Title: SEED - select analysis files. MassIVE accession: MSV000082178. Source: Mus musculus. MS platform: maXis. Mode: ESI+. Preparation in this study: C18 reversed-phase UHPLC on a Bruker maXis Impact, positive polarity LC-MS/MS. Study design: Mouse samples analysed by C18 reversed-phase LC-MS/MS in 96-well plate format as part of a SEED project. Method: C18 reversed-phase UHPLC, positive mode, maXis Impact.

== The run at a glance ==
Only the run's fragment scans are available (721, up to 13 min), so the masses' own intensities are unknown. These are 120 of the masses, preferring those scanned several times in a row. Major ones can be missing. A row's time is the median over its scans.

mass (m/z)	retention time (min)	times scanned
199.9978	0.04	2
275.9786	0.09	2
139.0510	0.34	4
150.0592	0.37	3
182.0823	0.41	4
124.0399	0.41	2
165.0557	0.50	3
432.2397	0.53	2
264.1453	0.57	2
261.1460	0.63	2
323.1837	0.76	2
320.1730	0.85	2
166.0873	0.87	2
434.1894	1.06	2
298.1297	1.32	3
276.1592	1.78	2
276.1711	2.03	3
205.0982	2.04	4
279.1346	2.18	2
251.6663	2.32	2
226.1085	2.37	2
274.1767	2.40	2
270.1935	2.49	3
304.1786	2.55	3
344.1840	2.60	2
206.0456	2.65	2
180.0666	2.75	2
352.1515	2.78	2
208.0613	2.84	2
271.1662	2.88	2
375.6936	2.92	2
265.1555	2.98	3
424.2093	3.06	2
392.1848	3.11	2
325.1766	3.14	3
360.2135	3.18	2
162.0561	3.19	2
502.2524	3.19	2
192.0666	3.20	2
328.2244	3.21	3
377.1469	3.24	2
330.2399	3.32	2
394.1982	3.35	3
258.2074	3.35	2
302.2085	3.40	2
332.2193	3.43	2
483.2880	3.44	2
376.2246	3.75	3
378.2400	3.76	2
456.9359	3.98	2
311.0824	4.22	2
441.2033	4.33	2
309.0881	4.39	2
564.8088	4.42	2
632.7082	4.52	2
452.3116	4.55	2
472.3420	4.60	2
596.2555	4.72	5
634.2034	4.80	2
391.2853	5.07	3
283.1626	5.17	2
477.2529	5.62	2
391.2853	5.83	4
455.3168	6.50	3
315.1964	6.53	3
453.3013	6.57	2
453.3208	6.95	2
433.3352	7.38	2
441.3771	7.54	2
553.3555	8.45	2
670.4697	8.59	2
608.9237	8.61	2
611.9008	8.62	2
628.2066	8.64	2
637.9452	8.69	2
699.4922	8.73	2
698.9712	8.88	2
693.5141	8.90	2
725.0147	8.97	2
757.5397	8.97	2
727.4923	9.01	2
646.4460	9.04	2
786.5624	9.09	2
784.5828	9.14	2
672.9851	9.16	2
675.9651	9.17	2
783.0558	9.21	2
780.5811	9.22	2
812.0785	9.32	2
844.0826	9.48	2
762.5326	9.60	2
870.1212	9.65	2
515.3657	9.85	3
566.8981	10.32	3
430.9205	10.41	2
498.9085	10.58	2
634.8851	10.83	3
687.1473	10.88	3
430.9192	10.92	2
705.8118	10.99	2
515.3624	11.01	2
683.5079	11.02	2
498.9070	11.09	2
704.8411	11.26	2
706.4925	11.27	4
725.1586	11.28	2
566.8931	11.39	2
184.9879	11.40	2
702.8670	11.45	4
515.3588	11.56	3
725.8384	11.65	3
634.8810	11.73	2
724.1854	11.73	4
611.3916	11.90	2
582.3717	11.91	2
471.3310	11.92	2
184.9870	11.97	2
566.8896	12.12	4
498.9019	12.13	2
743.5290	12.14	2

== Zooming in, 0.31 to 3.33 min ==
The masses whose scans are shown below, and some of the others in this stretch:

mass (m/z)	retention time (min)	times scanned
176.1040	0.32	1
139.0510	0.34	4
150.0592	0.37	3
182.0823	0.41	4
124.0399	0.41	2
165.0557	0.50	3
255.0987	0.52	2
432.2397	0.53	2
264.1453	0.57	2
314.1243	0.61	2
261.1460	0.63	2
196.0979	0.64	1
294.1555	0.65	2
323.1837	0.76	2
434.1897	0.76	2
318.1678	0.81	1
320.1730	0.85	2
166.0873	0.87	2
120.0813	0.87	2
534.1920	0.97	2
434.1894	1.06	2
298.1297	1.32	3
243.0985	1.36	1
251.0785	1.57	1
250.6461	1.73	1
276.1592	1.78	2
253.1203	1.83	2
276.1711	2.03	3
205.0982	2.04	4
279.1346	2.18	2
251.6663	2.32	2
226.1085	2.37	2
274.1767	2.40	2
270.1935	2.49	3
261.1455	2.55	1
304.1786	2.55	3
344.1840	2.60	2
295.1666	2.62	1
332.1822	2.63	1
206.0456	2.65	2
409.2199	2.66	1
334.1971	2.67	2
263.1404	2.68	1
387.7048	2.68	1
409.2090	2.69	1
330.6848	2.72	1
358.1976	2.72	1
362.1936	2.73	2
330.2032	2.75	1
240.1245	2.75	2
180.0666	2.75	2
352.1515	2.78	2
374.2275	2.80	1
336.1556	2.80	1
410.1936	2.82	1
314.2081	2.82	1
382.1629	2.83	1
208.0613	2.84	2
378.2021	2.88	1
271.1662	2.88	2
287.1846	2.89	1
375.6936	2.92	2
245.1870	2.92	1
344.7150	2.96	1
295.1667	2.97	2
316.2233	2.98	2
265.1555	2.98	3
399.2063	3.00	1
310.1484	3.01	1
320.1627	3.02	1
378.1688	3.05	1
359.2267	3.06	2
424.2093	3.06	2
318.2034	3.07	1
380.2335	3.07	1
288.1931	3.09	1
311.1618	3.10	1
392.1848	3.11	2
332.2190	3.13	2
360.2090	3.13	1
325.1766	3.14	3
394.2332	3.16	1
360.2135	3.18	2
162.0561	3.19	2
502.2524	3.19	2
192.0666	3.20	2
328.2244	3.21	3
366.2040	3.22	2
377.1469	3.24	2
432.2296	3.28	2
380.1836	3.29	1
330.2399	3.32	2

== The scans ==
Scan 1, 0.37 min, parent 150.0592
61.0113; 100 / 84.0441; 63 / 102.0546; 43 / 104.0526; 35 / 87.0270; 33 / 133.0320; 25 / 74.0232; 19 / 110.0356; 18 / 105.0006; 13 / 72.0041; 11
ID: The ion is C5H12NO2S+. Class: Carboxylic acids and derivatives.
Peak formulas, by exact mass:
  61.0113 C2H5S+ loss of C3H7NO2
  74.0232 C2H4NO2+ loss of C3H8S
  84.0441 C4H6NO+
  87.0270 C4H7S+ loss of CH5NO2
  102.0546 C4H8NO2+ loss of CH4S
  104.0526 C4H10NS+ loss of CH2O2
  105.0006 C3H5O2S+ loss of C2H7N
  133.0320 C5H9O2S+ loss of NH3

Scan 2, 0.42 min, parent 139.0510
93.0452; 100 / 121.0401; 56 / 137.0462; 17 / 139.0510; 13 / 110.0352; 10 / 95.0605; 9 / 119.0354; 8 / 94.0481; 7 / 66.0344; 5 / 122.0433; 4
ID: Neutral formula C6H6N2O2 ([M+H]+); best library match Urocanic acid, SMILES O=C(O)C=Cc1c[nH]cn1.
Peak formulas, by exact mass:
  66.0344 C4H4N+ loss of C2H3NO2
  93.0452 C5H5N2+ loss of CH2O2
  95.0605 C5H7N2+ loss of CO2
  121.0401 C6H5N2O+ loss of H2O

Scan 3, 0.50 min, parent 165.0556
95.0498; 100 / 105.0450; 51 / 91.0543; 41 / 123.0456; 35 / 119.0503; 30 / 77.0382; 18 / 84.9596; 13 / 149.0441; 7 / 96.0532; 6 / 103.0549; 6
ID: The ion is C9H9O3+.
Peak formulas, by exact mass:
  77.0382 C6H5+ loss of C3H4O3
  91.0543 C7H7+ loss of C2H2O3
  95.0498 C6H7O+ loss of C3H2O2
  103.0549 C8H7+ loss of CH2O3
  119.0503 C8H7O+ loss of CH2O2
  123.0456 C7H7O2+ loss of C2H2O

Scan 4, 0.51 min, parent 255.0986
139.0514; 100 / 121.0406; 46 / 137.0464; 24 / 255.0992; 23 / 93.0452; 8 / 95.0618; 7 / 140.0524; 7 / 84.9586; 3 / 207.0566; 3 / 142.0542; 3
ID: The ion is C11H15N2O5+.
Peak formulas, by exact mass:
  93.0452 C5H5N2+
  95.0618 C5H7N2+
  121.0406 C6H5N2O+
  137.0464 C4H9O5+
  139.0514 C6H7N2O2+
  255.0992 C11H15N2O5+ (precursor)

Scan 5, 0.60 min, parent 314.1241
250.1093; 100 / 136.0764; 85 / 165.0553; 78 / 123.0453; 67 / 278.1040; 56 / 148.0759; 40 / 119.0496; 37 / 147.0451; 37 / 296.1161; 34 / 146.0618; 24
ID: C14H20NO7+; most likely C14H19NO7 as [M+H]+. No structure assigned. Class: Carboxylic acids and derivatives.
Peak formulas, by exact mass:
  119.0496 C8H7O+
  123.0453 C7H7O2+
  136.0764 C8H10NO+
  146.0618 C9H8NO+
  147.0451 C9H7O2+
  148.0759 C9H10NO+
  165.0553 C9H9O3+
  250.1093 C13H16NO4+ loss of CH2O2 + H2O
  278.1040 C14H16NO5+ loss of 2 H2O
  296.1161 C14H18NO6+ loss of H2O
Structure candidates for C14H19NO7 [M+H]+, most likely first:
  O=C(O)C(Cc1ccc(O)cc1)NCC1(O)OCC(O)C1O (in silico): 14%
  O=C(O)C(Cc1ccc(O)cc1)NCC(=O)C(O)C(O)CO (in silico): 7%
  not listed: 79%

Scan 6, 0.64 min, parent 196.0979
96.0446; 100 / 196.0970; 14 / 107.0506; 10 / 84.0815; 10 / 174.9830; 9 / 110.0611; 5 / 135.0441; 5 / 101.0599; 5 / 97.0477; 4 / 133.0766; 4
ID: The ion is C10H14NO3+.
Peak formulas, by exact mass:
  84.0815 C5H10N+
  96.0446 C5H6NO+
  101.0599 C5H9O2+ loss of C5H5NO
  107.0506 C7H7O+ loss of C3H7NO2
  110.0611 C6H8NO+ loss of C4H6O2
  135.0441 C8H7O2+ loss of C2H7NO
  196.0970 C10H14NO3+ (precursor)

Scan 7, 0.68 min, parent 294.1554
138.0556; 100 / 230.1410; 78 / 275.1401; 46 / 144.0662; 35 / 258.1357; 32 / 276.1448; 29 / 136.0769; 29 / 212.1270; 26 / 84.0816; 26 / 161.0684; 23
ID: Tentative composition C12H24NO7+. This scan alone may not settle the call.
Peak formulas, by exact mass:
  84.0816 C5H10N+
  136.0769 C8H10NO+
  138.0556 C7H8NO2+
  144.0662 C6H10NO3+
  230.1410 C11H20NO4+ loss of CH2O2 + H2O
  258.1357 C12H20NO5+ loss of 2 H2O
  276.1448 C12H22NO6+ loss of H2O

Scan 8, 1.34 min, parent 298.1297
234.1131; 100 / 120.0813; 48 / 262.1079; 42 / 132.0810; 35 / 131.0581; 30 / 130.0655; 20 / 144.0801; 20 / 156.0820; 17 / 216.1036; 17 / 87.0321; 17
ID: C14H20NO6+; most likely C14H19NO6 as [M+H]+. No structure assigned.
Peak formulas, by exact mass:
  120.0813 C8H10N+
  130.0655 C9H8N+
  132.0810 C9H10N+
  144.0801 C10H10N+
  156.0820 C11H10N+
  216.1036 C13H14NO2+
  234.1131 C13H16NO3+ loss of CH2O2 + H2O
  262.1079 C14H16NO4+ loss of 2 H2O
Structure candidates for C14H19NO6 [M+H]+, most likely first:
  O=C(O)C(Cc1ccccc1)NCC1(O)OCC(O)C1O: 28%
  O=CC(NC(Cc1ccccc1)C(=O)O)C(O)C(O)CO (in silico): 5%
  O=C(O)C(Cc1ccccc1)N=CC(O)C(O)C(O)CO (in silico): 3%
  not listed: 64%

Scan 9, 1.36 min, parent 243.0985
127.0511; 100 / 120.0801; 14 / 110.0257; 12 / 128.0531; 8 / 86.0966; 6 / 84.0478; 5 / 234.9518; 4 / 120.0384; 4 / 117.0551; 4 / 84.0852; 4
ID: [M+H]+ of C10H14N2O5; best candidate, uncertain: Thymidine, Cc1cn(C2CC(O)C(CO)O2)c(=O)[nH]c1=O. Class: Pyrimidine nucleosides.
Peak formulas, by exact mass:
  86.0966 C5H12N+
  120.0801 C8H10N+
  127.0511 C5H7N2O2+
Structure candidates for C10H14N2O5 [M+H]+, most likely first:
  Thymidine, Cc1cn(C2CC(O)C(CO)O2)c(=O)[nH]c1=O: 51%
  CC=C1C(=O)NC(=O)N1C1CC(O)C(CO)O1: 4%
  not listed: 45%

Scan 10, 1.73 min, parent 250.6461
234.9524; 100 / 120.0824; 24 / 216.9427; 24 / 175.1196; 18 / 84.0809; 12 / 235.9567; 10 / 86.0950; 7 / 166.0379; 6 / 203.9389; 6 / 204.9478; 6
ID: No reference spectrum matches. Formula: undetermined.

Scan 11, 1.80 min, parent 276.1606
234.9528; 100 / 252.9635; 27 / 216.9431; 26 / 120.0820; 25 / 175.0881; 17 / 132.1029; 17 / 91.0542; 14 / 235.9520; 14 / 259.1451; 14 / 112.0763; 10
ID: Tentative composition C16H22NO3+. Much of the strong signal is not assigned to this ion.

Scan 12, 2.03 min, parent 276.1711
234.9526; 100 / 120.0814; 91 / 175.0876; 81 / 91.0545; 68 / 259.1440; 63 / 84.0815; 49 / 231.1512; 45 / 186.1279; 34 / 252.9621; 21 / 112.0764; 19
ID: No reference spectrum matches. Formula: undetermined. Mass differences fit NH3 to 259.1440, CH3NO to 231.1512. Low-mass fragments fit 120.0814 C8H10N+, 91.0545 C7H7+, 84.0815 C5H10N+.

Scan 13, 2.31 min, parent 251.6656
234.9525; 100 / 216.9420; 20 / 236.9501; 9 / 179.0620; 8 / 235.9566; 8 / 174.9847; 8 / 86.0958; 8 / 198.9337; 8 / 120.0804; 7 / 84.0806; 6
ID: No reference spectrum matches. Formula: undetermined.

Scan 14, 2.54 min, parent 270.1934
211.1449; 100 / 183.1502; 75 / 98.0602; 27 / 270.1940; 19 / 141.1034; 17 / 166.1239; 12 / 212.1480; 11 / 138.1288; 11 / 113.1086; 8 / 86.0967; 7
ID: C12H24N5O2+; most likely C12H23N5O2 as [M+H]+. No structure assigned.
Peak formulas, by exact mass:
  86.0967 C5H12N+
  98.0602 C5H8NO+
  113.1086 C6H13N2+
  138.1288 C9H16N+
  141.1034 C7H13N2O+
  166.1239 C10H16NO+
  183.1502 C10H19N2O+ loss of C2H5N3O
  211.1449 C11H19N2O2+ loss of CH5N3
  270.1940 C12H24N5O2+ (precursor)
Structure candidates for C12H23N5O2 [M+H]+, most likely first:
  cyclo(L-Leu-Arg), CC(C)CC1NC(=O)C(CCCNC(=N)N)NC1=O: 44%
  CCC(C)C1NC(=O)C(CCCNC(=N)N)NC1=O (in silico): 7%
  not listed: 49%

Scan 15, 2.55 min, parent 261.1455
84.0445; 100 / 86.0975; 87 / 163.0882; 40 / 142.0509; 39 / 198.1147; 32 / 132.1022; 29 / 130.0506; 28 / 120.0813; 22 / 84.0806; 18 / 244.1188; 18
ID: [M+H]+ of C11H20N2O5. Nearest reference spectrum gamma-Glutamylleucine, C(CC(C)C)(NC(=O)CCC(N)C(=O)O)C(=O)O; the fit is partial, so an isomer is as likely.
Peak formulas, by exact mass:
  84.0445 C4H6NO+
  86.0975 C5H12N+
  130.0506 C5H8NO3+
  132.1022 C6H14NO2+
  142.0509 C6H8NO3+
  198.1147 C10H16NO3+ loss of CH5NO2
  244.1188 C11H18NO5+ loss of NH3

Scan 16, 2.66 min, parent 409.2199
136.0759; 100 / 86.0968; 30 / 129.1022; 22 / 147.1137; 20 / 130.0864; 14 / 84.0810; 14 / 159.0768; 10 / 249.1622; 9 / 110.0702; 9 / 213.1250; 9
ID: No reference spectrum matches. Tentative formulas, best first: C17H33N2O9+ 0.11. Low-mass fragments fit 86.0968 C5H12N+, 84.0810 C5H10N+.

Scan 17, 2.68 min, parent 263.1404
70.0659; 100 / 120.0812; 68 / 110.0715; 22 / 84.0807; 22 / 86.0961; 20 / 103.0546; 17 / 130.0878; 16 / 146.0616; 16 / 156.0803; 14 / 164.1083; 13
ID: Tentative composition C14H19N2O3+.
Peak formulas, by exact mass:
  70.0659 C4H8N+
  84.0807 C5H10N+
  86.0961 C5H12N+
  103.0546 C8H7+
  120.0812 C8H10N+
  130.0878 C6H12NO2+
  146.0616 C9H8NO+
  156.0803 C11H10N+
  164.1083 C10H14NO+ loss of C4H5NO2

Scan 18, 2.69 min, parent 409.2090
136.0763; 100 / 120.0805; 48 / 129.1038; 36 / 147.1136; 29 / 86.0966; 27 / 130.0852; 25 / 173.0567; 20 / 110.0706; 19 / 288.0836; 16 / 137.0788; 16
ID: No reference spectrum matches. Formula: undetermined. Low-mass fragments fit 129.1038 C6H13N2O+, 86.0966 C5H12N+.

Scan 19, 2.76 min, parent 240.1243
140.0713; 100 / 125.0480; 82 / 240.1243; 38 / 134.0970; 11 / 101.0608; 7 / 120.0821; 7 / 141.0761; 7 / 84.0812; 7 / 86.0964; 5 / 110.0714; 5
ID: C12H18NO4+; most likely C12H17NO4 as [M+H]+. No structure assigned.
Peak formulas, by exact mass:
  84.0812 C5H10N+
  86.0964 C5H12N+
  101.0608 C5H9O2+
  120.0821 C8H10N+
  134.0970 C9H12N+
  140.0713 C7H10NO2+
  240.1243 C12H18NO4+ (precursor)

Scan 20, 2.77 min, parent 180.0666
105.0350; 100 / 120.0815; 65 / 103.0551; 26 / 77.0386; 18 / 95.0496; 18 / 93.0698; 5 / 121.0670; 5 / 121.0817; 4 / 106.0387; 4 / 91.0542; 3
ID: The ion is C9H10NO3+. Class: Benzene and substituted derivatives. May be an in-source fragment.
Peak formulas, by exact mass:
  77.0386 C6H5+
  93.0698 C7H9+ loss of C2HNO3
  95.0496 C6H7O+ loss of C3H3NO2
  103.0551 C8H7+ loss of CH3NO3
  105.0350 C7H5O+ loss of C2H5NO2

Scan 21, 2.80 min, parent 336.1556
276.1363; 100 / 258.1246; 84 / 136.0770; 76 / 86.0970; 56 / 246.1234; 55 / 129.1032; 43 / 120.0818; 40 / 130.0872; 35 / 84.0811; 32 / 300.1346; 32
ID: C16H22N3O5+; most likely C16H21N3O5 as [M+H]+. No structure assigned.
Peak formulas, by exact mass:
  84.0811 C5H10N+
  86.0970 C5H12N+
  120.0818 C8H10N+
  129.1032 C6H13N2O+
  130.0872 C6H12NO2+
  136.0770 C8H10NO+
  246.1234 C13H16N3O2+ loss of C3H6O3
  258.1246 C14H16N3O2+ loss of C2H6O3
  276.1363 C14H18N3O3+ loss of C2H4O2
  300.1346 C16H18N3O3+ loss of 2 H2O

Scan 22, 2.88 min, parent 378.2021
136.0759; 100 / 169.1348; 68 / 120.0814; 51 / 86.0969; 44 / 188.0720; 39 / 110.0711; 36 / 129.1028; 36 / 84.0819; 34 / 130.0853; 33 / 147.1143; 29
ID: Tentatively Tyr-Pro-Val, CC(C)C(NC(=O)C1CCCN1C(=O)C(N)Cc1ccc(O)cc1)C(=O)O or a related isomer (C19H27N3O5, [M+H]+). This scan alone may not settle the call.
Peak formulas, by exact mass:
  84.0819 C5H10N+
  86.0969 C5H12N+
  110.0711 C5H8N3+
  120.0814 C8H10N+
  129.1028 C6H13N2O+
  136.0759 C8H10NO+
  147.1143 C6H15N2O2+
  169.1348 C9H17N2O+
  188.0720 C11H10NO2+

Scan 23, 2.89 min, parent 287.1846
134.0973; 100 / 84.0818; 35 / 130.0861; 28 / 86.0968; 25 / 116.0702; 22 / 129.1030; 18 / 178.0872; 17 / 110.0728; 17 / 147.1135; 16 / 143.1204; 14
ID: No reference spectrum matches. Formula: undetermined. Low-mass fragments fit 134.0973 C9H12N+, 86.0968 C5H12N+, 84.0818 C5H10N+.

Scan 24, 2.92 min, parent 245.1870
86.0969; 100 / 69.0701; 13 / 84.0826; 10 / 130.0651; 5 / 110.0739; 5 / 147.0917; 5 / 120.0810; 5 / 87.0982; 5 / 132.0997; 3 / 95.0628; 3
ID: Level 3: C12H24N2O3 | [M+H]+ | Leucylleucine or isomer | CC(C)CC(N)C(=O)NC(CC(C)C)C(=O)O Could also be H-Leu-Ile-OH (CCC(C)C(NC(=O)C(N)CC(C)C)C(=O)O). Compound class: Organic acids and derivatives > Carboxylic acids and derivatives.
Peak formulas, by exact mass:
  86.0969 C5H12N+
  120.0810 C8H10N+

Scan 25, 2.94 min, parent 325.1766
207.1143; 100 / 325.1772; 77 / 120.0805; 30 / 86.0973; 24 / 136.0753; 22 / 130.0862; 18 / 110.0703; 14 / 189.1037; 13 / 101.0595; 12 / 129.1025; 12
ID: Tentative composition C16H25N2O5+. The call may need more than this one scan.
Peak formulas, by exact mass:
  86.0973 C5H12N+
  101.0595 C5H9O2+
  120.0805 C8H10N+
  129.1025 C6H13N2O+
  130.0862 C6H12NO2+
  136.0753 C8H10NO+
  189.1037 C11H13N2O+
  207.1143 C11H15N2O2+
  325.1772 C16H25N2O5+ (precursor)

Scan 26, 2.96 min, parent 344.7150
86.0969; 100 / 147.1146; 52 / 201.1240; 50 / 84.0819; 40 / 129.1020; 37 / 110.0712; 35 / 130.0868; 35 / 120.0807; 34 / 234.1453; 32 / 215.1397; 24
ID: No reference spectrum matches. Formula: undetermined. Low-mass fragments fit 86.0969 C5H12N+, 84.0819 C5H10N+.

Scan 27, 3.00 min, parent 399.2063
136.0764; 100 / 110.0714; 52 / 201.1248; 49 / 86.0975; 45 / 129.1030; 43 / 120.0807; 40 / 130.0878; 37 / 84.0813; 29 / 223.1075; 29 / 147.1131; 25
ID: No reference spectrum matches. Formula: undetermined. Low-mass fragments fit 130.0878 C6H12NO2+, 86.0975 C5H12N+, 84.0813 C5H10N+.

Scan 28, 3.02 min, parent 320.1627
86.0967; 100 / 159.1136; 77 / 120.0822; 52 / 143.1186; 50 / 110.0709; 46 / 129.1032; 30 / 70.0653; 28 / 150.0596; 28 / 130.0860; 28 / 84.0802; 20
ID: Tentative composition C13H26N3O4S+. The call may need more than this one scan.
Peak formulas, by exact mass:
  70.0653 C4H8N+
  84.0802 C5H10N+
  86.0967 C5H12N+
  110.0709 C5H8N3+
  120.0822 C8H10N+
  129.1032 C6H13N2O+
  130.0860 C6H12NO2+
  143.1186 C7H15N2O+
  150.0596 C5H12NO2S+
  159.1136 C7H15N2O2+

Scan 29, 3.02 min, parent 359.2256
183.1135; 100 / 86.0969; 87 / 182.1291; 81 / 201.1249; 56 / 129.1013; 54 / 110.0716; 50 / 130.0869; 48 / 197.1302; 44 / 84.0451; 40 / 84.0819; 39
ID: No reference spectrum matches. Formula: undetermined. Low-mass fragments fit 86.0969 C5H12N+, 84.0819 C5H10N+, 84.0451 C4H6NO+.

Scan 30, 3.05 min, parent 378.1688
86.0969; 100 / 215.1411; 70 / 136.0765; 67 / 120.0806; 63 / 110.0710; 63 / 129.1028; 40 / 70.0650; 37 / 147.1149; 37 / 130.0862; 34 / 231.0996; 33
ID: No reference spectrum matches. Tentative formulas, best first: C18H24N3O6+ 0.09. Low-mass fragments fit 86.0969 C5H12N+, 70.0650 C4H8N+.

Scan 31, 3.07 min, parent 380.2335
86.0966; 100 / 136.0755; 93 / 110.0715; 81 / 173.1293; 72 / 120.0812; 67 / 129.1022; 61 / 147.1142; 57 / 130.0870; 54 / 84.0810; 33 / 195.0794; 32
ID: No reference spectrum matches. Formula: undetermined. Low-mass fragments fit 120.0812 C8H10N+, 86.0966 C5H12N+, 84.0810 C5H10N+.

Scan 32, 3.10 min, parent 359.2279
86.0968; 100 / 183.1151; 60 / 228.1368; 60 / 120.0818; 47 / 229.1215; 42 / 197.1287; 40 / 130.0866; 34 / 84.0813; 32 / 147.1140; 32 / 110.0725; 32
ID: C16H31N4O5+; most likely C16H30N4O5 as [M+H]+. No structure assigned. This scan alone may not settle the call.
Peak formulas, by exact mass:
  84.0813 C5H10N+
  86.0968 C5H12N+
  110.0725 C5H8N3+
  120.0818 C8H10N+
  130.0866 C6H12NO2+
  147.1140 C6H15N2O2+
  183.1151 C9H15N2O2+
  197.1287 C10H17N2O2+
Structure candidates for C16H30N4O5 [M+H]+, most likely first:
  Ile-Gln-Val, CCC(C)C(N)C(=O)NC(CCC(N)=O)C(=O)NC(C(=O)O)C(C)C: 15%
  Leu-Gln-Val, CC(C)CC(N)C(=O)NC(CCC(N)=O)C(=O)NC(C(=O)O)C(C)C: 7%
  not listed: 78%

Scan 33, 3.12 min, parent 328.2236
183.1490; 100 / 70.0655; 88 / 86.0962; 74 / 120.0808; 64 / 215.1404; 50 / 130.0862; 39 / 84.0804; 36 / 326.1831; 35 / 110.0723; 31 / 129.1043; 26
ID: C16H30N3O4+; most likely C16H29N3O4 as [M+H]+. No structure assigned.
Peak formulas, by exact mass:
  70.0655 C4H8N+
  84.0804 C5H10N+
  86.0962 C5H12N+
  110.0723 C5H8N3+
  120.0808 C8H10N+
  130.0862 C6H12NO2+
  183.1490 C10H19N2O+
  215.1404 C10H19N2O3+

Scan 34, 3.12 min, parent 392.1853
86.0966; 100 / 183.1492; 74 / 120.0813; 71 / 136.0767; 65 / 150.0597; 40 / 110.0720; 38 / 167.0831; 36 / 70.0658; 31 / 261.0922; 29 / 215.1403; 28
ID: C16H30N3O6S+; most likely C16H29N3O6S as [M+H]+. No structure assigned. This scan alone may not settle the call.
Peak formulas, by exact mass:
  70.0658 C4H8N+
  86.0966 C5H12N+
  110.0720 C5H8N3+
  120.0813 C8H10N+
  136.0767 C8H10NO+
  150.0597 C5H12NO2S+
  167.0831 C8H11N2O2+
  183.1492 C10H19N2O+
  215.1403 C10H19N2O3+
  261.0922 C10H17N2O4S+

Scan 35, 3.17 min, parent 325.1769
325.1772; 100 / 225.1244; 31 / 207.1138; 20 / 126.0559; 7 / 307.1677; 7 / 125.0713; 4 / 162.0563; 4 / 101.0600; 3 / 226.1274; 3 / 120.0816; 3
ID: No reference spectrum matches. Tentative formulas, best first: C16H25N2O5+ 0.90. The first would be C16H24N2O5 as [M+H]+. If C16H25N2O5+: assigned product ions: 307.1677 C16H23N2O4+, 225.1244 C11H17N2O3+, 207.1138 C11H15N2O2+, 162.0563 C9H8NO2+, 126.0559 C6H8NO2+, 125.0713 C6H9N2O+, 120.0816 C8H10N+, 101.0600 C5H9O2+. Mass differences fit H2O to 307.1677.

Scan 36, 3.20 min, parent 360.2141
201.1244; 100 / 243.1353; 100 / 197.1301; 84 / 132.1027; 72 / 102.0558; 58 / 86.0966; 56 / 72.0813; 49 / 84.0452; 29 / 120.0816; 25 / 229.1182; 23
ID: C16H30N3O6+; most likely C16H29N3O6 as [M+H]+. No structure assigned.
Peak formulas, by exact mass:
  72.0813 C4H10N+
  84.0452 C4H6NO+
  86.0966 C5H12N+
  102.0558 C4H8NO2+
  120.0816 C8H10N+
  132.1027 C6H14NO2+
  197.1301 C10H17N2O2+
  201.1244 C9H17N2O3+
  229.1182 C10H17N2O4+
  243.1353 C11H19N2O4+
Structure candidates for C16H29N3O6 [M+H]+, most likely first:
  Val-Glu-Leu, CC(C)CC(NC(=O)C(CCC(=O)O)NC(=O)C(N)C(C)C)C(=O)O: 11%
  Glu-Leu-Val, CC(C)CC(NC(=O)C(N)CCC(=O)O)C(=O)NC(C(=O)O)C(C)C: 6%
  Val-Glu-Ile, CCC(C)C(NC(=O)C(CCC(=O)O)NC(=O)C(N)C(C)C)C(=O)O: 6%
  Glu-Val-Leu, CC(C)CC(NC(=O)C(NC(=O)C(N)CCC(=O)O)C(C)C)C(=O)O: 4%
  Glu-Ile-Val, CCC(C)C(NC(=O)C(N)CCC(=O)O)C(=O)NC(C(=O)O)C(C)C: 3%
  not listed: 70%

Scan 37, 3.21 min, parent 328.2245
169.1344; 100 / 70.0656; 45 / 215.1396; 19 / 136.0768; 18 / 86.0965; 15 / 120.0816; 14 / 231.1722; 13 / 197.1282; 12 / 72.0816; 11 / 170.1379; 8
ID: Tentative composition C16H30N3O4+.
Peak formulas, by exact mass:
  70.0656 C4H8N+
  72.0816 C4H10N+
  86.0965 C5H12N+
  120.0816 C8H10N+
  136.0768 C8H10NO+
  169.1344 C9H17N2O+
  197.1282 C10H17N2O2+
  215.1396 C10H19N2O3+
  231.1722 C11H23N2O3+ loss of C5H7NO
Structure candidates for C16H29N3O4 [M+H]+, most likely first:
  CCC(C)C(NC(=O)C1CCCN1C(=O)C(N)C(C)C)C(=O)O: 5%
  Diprotin B, CC(C)CC(NC(=O)C1CCCN1C(=O)C(N)C(C)C)C(=O)O: 5%
  Ile-Pro-Val, CCC(C)C(N)C(=O)N1CCCC1C(=O)NC(C(=O)O)C(C)C: 5%
  not listed: 85%

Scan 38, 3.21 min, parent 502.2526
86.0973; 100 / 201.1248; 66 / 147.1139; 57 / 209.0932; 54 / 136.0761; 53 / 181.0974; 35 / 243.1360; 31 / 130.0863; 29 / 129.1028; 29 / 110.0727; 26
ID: Tentative composition C21H36N5O9+. The call may need more than this one scan.
Peak formulas, by exact mass:
  86.0973 C5H12N+
  110.0727 C5H8N3+
  129.1028 C6H13N2O+
  130.0863 C6H12NO2+
  136.0761 C8H10NO+
  147.1139 C6H15N2O2+
  181.0974 C9H13N2O2+
  201.1248 C9H17N2O3+
  209.0932 C10H13N2O3+
  243.1360 C11H19N2O4+

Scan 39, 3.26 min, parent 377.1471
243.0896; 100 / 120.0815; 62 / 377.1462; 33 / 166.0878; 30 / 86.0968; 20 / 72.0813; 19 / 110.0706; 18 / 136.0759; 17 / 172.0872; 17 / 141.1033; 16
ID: [M+H]+ of C17H20N4O6; probably Riboflavin, Cc1cc2nc3c(=O)[nH]c(=O)nc-3n(CC(O)C(O)C(O)CO)c2cc1C or a near isomer. Class: Pteridines and derivatives.
Peak formulas, by exact mass:
  72.0813 C4H10N+
  86.0968 C5H12N+
  110.0706 C5H8N3+
  120.0815 C8H10N+
  136.0759 C8H10NO+
  141.1033 C7H13N2O+
  166.0878 C9H12NO2+
  172.0872 C10H10N3+
  243.0896 C12H11N4O2+
  377.1462 C17H21N4O6+ (precursor)
Structure candidates for C17H20N4O6 [M+H]+, most likely first:
  Riboflavin, Cc1cc2nc3c(=O)[nH]c(=O)nc-3n(CC(O)C(O)C(O)CO)c2cc1C: 40%
  Cc1cc2nc3[nH]c(=O)n(CC(O)C(O)C(O)CO)c(=O)c3nc2cc1C: 9%
  Cc1cc2nc(-c3nnco3)c(=O)n(CC(O)C(O)C(O)CO)c2cc1C: 8%
  Cc1cccc2c1nc1c(=O)n(C)c(=O)nc-1n2CC(O)C(O)C(O)CO: 6%
  not listed: 37%

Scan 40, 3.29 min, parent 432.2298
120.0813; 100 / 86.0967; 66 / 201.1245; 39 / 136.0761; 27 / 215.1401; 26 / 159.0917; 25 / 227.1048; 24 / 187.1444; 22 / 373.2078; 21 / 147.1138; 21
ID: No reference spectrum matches. Tentative formulas, best first: C26H30N3O3+ 0.39. Low-mass fragments fit 120.0813 C8H10N+, 86.0967 C5H12N+.

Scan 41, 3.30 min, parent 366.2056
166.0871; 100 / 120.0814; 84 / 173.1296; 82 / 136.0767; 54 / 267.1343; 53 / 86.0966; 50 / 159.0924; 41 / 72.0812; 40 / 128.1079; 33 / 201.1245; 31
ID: C18H28N3O5+; most likely C18H27N3O5 as [M+H]+. No structure assigned.
Peak formulas, by exact mass:
  72.0812 C4H10N+
  86.0966 C5H12N+
  120.0814 C8H10N+
  128.1079 C7H14NO+
  136.0767 C8H10NO+
  159.0924 C10H11N2+
  166.0871 C9H12NO2+
  173.1296 C8H17N2O2+
  201.1245 C9H17N2O3+
  267.1343 C13H19N2O4+ loss of C5H9NO
Structure candidates for C18H27N3O5 [M+H]+, most likely first:
  Val-Thr-Phe, CC(C)C(N)C(=O)NC(C(=O)NC(Cc1ccccc1)C(=O)O)C(C)O: 11%
  Thr-Val-Phe, CC(C)C(NC(=O)C(N)C(C)O)C(=O)NC(Cc1ccccc1)C(=O)O: 7%
  not listed: 82%

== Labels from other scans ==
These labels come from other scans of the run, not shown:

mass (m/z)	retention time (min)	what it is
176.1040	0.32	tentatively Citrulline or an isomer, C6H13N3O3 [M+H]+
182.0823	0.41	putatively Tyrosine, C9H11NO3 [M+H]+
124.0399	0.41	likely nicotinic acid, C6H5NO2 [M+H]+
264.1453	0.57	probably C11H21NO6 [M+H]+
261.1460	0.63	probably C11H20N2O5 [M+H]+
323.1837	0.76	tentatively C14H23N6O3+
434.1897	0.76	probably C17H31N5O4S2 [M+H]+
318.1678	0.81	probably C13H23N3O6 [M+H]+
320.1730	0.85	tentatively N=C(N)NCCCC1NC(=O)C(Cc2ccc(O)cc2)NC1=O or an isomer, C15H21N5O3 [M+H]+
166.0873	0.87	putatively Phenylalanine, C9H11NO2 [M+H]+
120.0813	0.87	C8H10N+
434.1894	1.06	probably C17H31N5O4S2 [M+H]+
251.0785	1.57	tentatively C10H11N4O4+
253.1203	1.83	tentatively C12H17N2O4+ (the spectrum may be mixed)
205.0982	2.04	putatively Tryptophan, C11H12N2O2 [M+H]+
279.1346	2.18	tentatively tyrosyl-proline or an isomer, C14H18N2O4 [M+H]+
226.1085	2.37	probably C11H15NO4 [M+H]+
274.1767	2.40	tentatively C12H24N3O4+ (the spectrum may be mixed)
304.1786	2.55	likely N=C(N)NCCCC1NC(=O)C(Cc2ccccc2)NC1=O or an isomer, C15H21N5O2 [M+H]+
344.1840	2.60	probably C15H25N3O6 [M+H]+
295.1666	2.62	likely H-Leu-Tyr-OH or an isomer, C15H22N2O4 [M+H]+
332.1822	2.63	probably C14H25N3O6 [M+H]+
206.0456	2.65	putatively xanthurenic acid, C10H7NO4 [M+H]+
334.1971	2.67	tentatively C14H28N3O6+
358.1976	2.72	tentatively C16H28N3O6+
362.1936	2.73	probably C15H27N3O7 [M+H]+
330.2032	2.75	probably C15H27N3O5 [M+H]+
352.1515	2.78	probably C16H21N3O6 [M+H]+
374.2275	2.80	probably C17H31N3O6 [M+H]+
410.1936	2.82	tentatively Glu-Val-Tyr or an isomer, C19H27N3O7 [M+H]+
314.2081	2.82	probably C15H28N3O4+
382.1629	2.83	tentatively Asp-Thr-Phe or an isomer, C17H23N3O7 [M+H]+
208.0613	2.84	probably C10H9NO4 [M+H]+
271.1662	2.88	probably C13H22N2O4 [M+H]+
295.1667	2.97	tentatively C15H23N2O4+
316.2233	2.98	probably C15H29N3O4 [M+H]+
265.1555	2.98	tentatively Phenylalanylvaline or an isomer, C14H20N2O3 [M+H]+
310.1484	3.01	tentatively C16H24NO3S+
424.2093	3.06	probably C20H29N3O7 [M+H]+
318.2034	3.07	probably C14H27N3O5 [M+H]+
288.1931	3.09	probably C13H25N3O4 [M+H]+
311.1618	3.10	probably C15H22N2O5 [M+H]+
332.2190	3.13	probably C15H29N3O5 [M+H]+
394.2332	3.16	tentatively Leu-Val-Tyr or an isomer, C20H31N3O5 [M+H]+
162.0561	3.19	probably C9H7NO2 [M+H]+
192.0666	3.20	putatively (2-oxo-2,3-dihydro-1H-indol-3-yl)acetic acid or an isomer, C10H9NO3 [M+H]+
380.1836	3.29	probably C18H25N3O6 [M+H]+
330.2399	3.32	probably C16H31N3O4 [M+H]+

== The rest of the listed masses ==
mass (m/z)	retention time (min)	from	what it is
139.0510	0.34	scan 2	putatively Urocanic acid, C6H6N2O2 [M+H]+
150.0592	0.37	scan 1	C5H12NO2S+
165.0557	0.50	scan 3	C9H9O3+
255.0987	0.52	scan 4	C11H15N2O5+
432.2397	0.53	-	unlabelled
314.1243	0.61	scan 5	probably C14H19NO7 [M+H]+
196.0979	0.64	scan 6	C10H14NO3+
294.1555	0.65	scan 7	tentatively C12H24NO7+
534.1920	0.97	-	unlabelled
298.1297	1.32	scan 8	probably C14H19NO6 [M+H]+
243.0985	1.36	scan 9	tentatively Thymidine, C10H14N2O5 [M+H]+
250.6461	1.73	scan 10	unlabelled
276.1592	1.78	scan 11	tentatively C16H22NO3+ (the spectrum may be mixed)
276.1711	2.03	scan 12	unlabelled
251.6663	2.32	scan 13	unlabelled
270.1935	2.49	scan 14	probably C12H23N5O2 [M+H]+
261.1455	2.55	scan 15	tentatively gamma-Glutamylleucine or an isomer, C11H20N2O5 [M+H]+
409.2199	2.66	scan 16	unlabelled
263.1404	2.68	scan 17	tentatively C14H19N2O3+
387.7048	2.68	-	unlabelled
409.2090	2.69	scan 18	unlabelled
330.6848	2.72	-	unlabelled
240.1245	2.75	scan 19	probably C12H17NO4 [M+H]+
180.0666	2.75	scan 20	C9H10NO3+
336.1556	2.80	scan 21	probably C16H21N3O5 [M+H]+
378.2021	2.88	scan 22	tentatively Tyr-Pro-Val or an isomer, C19H27N3O5 [M+H]+
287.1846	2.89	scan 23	unlabelled
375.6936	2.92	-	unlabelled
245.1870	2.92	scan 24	tentatively Leucylleucine or an isomer, C12H24N2O3 [M+H]+
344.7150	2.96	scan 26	unlabelled
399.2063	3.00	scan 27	unlabelled
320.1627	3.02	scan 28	tentatively C13H26N3O4S+
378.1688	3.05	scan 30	unlabelled
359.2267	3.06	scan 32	probably C16H30N4O5 [M+H]+
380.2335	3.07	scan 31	unlabelled
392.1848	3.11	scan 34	probably C16H29N3O6S [M+H]+
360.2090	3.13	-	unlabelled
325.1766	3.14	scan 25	tentatively C16H25N2O5+
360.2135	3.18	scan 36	probably C16H29N3O6 [M+H]+
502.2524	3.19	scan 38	tentatively C21H36N5O9+
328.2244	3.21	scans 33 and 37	probably C16H29N3O4 [M+H]+
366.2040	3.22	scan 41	probably C18H27N3O5 [M+H]+
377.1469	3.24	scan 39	likely Riboflavin or an isomer, C17H20N4O6 [M+H]+
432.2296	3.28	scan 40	unlabelled